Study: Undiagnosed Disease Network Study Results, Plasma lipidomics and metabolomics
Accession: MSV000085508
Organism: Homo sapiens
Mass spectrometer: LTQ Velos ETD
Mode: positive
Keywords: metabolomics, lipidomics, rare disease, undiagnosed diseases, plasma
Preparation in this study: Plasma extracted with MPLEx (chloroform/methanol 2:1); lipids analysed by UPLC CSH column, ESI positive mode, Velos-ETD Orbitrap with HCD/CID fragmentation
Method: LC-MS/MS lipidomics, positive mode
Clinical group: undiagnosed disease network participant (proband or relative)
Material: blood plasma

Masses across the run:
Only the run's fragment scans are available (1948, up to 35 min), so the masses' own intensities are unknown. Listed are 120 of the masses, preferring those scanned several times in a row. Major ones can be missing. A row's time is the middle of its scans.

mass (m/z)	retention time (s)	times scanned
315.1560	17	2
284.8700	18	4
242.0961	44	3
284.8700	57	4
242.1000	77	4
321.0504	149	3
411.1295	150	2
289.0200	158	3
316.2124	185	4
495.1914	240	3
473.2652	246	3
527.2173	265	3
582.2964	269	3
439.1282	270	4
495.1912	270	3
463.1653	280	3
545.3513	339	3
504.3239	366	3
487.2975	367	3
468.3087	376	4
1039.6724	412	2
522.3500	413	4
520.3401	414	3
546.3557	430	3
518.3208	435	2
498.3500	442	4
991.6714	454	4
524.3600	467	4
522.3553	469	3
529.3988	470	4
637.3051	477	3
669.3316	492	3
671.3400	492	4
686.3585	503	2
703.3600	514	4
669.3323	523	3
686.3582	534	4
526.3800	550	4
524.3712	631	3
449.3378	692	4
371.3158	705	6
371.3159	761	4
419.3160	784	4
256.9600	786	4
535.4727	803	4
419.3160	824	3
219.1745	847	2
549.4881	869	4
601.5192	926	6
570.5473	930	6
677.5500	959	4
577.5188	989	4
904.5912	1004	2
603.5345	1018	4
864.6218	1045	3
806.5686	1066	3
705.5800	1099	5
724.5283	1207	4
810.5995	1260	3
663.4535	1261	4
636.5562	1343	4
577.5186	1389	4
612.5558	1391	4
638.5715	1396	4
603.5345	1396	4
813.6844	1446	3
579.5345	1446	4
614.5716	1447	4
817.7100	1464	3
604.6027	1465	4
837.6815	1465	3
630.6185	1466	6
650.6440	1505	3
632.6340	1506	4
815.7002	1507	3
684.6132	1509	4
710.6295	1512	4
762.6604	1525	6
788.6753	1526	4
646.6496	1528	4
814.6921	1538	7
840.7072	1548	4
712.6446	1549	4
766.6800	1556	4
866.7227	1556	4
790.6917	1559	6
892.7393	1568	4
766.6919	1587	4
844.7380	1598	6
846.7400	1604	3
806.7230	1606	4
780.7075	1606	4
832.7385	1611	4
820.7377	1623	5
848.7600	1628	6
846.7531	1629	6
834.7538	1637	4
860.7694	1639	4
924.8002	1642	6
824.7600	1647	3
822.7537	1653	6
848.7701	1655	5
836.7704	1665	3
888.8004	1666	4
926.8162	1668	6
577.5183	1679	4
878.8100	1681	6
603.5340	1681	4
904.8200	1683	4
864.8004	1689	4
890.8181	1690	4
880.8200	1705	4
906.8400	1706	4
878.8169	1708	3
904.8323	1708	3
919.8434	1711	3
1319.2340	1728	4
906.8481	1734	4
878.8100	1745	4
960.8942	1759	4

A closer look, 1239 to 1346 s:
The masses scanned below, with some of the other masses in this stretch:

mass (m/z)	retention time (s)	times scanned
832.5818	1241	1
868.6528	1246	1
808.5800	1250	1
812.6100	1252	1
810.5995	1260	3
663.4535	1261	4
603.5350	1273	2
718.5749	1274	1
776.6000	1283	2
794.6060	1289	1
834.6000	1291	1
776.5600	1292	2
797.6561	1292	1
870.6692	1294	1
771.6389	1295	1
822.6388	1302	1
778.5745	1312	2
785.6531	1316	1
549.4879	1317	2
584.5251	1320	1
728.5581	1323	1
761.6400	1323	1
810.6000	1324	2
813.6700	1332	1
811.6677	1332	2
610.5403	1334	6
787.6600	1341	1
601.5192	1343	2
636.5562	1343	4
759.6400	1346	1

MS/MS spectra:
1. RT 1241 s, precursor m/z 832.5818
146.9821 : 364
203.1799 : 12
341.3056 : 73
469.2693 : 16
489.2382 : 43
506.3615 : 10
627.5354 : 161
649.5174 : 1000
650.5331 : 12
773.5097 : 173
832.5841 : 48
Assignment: Tentatively the lipid PC 38:4 (C46H84NO8P, [M+Na]+).
Fragment ions: 146.9821 C2H5NaO4P+; 341.3056 C21H41O3+; 489.2382 C25H39NaO6P+; 773.5097 C43H75NaO8P+ loss of C3H9N; 832.5841 C46H84NNaO8P+ precursor

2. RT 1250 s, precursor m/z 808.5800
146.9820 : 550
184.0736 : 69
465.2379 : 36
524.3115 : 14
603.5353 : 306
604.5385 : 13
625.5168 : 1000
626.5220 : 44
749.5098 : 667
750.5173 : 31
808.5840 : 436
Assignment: Ion formula C44H84NNaO8P+; adduct and structure open. Likely class: Glycerophospholipids.
Fragment ions: 146.9820 C2H5NaO4P+; 749.5098 C41H75NaO8P+ loss of C3H9N; 808.5840 C44H84NNaO8P+ precursor

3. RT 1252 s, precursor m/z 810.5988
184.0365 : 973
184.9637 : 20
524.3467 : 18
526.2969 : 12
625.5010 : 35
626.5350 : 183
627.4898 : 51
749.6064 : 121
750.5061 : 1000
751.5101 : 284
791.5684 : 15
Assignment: Ion formula probably C46H85NO8P+.

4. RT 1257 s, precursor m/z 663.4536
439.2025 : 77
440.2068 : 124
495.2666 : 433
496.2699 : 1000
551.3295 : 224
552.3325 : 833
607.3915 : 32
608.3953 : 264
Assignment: [M+H]+ of C42H63O4P, probably Tris(2,4-di-tert-butylphenyl)phosphate, CC(C)(C)c1ccc(OP(=O)(Oc2ccc(C(C)(C)C)cc2C(C)(C)C)Oc2ccc(C(C)(C)C)cc2C(C)(C)C)c(C(C)(C)C)c1.

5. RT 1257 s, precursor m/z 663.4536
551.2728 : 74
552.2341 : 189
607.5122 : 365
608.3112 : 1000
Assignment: Ion formula C42H64O4P+; adduct and structure open. This scan alone may not settle the call. Much of the strong signal is not assigned to this ion.

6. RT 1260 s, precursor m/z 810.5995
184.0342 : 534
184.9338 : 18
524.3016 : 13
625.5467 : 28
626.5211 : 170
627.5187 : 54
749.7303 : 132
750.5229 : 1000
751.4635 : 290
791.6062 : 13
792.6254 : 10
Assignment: Ion formula probably C46H85NO8P+. This scan alone may not settle the call.
Fragment ions: 750.5229 C43H75O8P+•

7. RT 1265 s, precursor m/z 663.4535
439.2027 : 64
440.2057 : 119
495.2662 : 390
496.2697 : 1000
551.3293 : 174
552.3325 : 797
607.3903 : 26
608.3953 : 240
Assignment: [M+H]+ of C42H63O4P, probably Tris(2,4-di-tert-butylphenyl)phosphate, CC(C)(C)c1ccc(OP(=O)(Oc2ccc(C(C)(C)C)cc2C(C)(C)C)Oc2ccc(C(C)(C)C)cc2C(C)(C)C)c(C(C)(C)C)c1.

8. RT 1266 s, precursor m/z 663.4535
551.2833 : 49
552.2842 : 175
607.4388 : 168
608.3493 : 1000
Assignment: Ion formula C42H64O4P+; adduct and structure open. This scan alone may not settle the call. Much of the strong signal is not assigned to this ion.

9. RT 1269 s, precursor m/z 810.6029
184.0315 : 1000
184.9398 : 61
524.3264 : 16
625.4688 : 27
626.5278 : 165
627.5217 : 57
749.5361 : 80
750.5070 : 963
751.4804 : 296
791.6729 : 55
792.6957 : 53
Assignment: Ion formula probably C46H85NO8P+. This scan alone may not settle the call. Much of the strong signal is not assigned to this ion.

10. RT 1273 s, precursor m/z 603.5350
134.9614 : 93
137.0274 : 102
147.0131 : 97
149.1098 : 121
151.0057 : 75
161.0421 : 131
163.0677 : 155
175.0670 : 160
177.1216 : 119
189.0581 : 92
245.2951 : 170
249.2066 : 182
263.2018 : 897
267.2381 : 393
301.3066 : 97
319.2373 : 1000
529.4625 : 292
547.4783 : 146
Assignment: Ion formula probably C39H71O4+. This scan alone may not settle the call. Much of the strong signal is not assigned to this ion.

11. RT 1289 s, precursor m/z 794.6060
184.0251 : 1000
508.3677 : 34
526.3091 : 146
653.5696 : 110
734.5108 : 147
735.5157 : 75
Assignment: Ion formula probably C46H85NO7P+. This scan alone may not settle the call.

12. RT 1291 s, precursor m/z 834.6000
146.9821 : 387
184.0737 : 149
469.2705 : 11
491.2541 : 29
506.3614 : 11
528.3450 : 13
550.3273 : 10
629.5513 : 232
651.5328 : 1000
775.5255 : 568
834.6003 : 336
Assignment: Ion formula probably C46H86NNaO8P+. Likely class: Glycerophospholipids.
Fragment ions: 146.9821 C2H5NaO4P+; 775.5255 C43H77NaO8P+ loss of C3H9N; 834.6003 C46H86NNaO8P+ precursor

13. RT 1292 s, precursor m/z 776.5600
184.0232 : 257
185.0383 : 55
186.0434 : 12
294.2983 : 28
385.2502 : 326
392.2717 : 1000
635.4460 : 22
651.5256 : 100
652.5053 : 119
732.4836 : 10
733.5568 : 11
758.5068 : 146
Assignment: Ion formula probably C45H79NO7P+. This scan alone may not settle the call.
Fragment ions: 385.2502 C21H38O4P+; 652.5053 C38H71NO5P+

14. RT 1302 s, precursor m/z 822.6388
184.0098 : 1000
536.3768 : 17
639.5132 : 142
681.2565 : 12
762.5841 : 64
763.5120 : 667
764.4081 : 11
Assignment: Ion formula probably C48H89NO7P+. This scan alone may not settle the call. Much of the strong signal is not assigned to this ion.

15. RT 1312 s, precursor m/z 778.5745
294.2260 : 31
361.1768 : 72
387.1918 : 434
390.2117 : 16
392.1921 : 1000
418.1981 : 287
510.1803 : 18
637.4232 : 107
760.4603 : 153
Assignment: Ion formula C45H81NO7P+; adduct and structure open. This scan alone may not settle the call.

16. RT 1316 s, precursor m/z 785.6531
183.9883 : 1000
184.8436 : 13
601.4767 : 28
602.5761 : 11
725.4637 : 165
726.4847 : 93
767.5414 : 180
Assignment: Ion formula C45H90N2O6P+; adduct and structure open. This scan alone may not settle the call.

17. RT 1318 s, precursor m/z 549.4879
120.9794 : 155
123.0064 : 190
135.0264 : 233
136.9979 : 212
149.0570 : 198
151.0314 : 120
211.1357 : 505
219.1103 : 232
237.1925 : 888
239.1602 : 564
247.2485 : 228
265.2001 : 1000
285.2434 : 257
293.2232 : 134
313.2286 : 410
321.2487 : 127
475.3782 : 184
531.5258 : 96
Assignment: Ion formula C35H65O4+; adduct and structure open. This scan alone may not settle the call. Much of the strong signal is not assigned to this ion.

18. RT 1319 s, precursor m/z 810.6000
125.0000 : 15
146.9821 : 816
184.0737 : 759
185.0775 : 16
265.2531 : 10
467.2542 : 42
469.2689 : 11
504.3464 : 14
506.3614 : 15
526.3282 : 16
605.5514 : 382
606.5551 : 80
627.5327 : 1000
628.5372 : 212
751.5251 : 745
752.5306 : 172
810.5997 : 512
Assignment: Ion formula probably C44H86NNaO8P+. This scan alone may not settle the call.
Fragment ions: 146.9821 C2H5NaO4P+; 467.2542 C23H41NaO6P+; 605.5514 C39H73O4+; 751.5251 C41H77NaO8P+ loss of C3H9N; 810.5997 C44H86NNaO8P+ precursor

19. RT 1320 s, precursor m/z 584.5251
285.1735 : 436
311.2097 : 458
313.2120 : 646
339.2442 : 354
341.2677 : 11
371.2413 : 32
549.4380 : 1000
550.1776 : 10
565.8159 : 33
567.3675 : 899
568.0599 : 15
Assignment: Ion formula C35H70NO5+; adduct and structure open. This scan alone may not settle the call. Much of the strong signal is not assigned to this ion.

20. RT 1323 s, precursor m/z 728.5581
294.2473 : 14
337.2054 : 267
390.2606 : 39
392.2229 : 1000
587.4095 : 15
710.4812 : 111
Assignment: Ion formula probably C41H79NO7P+.

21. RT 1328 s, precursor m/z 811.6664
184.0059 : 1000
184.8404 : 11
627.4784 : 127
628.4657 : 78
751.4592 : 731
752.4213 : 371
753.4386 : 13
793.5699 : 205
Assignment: Ion formula probably C47H92N2O6P+. This scan alone may not settle the call. Much of the strong signal is not assigned to this ion.

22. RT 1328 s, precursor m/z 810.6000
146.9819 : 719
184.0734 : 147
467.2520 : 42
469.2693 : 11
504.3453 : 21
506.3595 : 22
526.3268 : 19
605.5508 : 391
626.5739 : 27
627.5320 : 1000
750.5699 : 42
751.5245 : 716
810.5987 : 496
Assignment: Ion formula probably C44H86NNaO8P+. This scan alone may not settle the call.
Fragment ions: 146.9819 C2H5NaO4P+; 467.2520 C23H41NaO6P+; 751.5245 C41H77NaO8P+ loss of C3H9N; 810.5987 C44H86NNaO8P+ precursor

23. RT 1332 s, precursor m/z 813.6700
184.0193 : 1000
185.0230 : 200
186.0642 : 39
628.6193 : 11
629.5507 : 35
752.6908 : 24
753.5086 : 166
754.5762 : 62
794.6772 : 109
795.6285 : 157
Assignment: Tentatively the lipid SM 42:3;O2 (C47H91N2O6P, [M+H]+). What was isolated is the M+2 isotope of that ion.

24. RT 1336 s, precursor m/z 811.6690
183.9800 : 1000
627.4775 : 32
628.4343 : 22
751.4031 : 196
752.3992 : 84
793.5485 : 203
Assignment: C47H92N2O6P+; most likely C47H91N2O6P as [M+H]+. No structure assigned. This scan alone may not settle the call.

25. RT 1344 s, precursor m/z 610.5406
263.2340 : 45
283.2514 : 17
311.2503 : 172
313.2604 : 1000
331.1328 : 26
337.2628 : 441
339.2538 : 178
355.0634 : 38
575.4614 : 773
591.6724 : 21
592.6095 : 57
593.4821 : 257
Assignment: Ion formula probably C37H72NO5+. This scan alone may not settle the call.
Fragment ions: 337.2628 C20H35NO3+•; 339.2538 C20H35O4+

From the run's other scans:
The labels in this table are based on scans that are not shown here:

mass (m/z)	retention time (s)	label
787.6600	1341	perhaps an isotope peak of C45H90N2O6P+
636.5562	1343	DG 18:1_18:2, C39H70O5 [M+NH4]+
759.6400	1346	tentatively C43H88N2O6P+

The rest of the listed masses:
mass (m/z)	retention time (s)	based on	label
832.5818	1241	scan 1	tentatively PC 38:4, C46H84NO8P [M+Na]+
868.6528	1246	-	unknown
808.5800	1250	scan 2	C44H84NNaO8P+
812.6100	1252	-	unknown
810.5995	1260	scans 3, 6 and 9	tentatively C46H85NO8P+
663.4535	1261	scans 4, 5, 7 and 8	likely Tris(2,4-di-tert-butylphenyl)phosphate, C42H63O4P [M+H]+, usually a lab contaminant
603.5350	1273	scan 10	tentatively C39H71O4+ (the spectrum may be mixed)
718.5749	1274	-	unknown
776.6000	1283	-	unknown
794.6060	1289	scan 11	tentatively C46H85NO7P+
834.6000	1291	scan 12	tentatively C46H86NNaO8P+
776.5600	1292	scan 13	tentatively C45H79NO7P+
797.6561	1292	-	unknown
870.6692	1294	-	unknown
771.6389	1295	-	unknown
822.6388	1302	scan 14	tentatively C48H89NO7P+ (the spectrum may be mixed)
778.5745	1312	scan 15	probably C45H81NO7P+
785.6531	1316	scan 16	probably C45H90N2O6P+
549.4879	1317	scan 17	probably C35H65O4+ (the spectrum may be mixed)
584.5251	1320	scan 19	probably C35H70NO5+ (the spectrum may be mixed)
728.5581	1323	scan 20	tentatively C41H79NO7P+
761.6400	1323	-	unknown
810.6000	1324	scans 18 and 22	tentatively C44H86NNaO8P+
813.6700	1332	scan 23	perhaps an isotope peak of C47H92N2O6P+
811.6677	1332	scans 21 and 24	probably C47H91N2O6P [M+H]+
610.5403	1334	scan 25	tentatively C37H72NO5+
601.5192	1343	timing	probably [M+H-H2O]+ of the molecule that gives 636.5562 (DG 18:1_18:2)

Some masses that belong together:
- At 1343 s, 2 masses probably come from one molecule, DG 18:1_18:2 (C39H70O5): 636.5562 [M+NH4]+ and 601.5192 [M+H-H2O]+.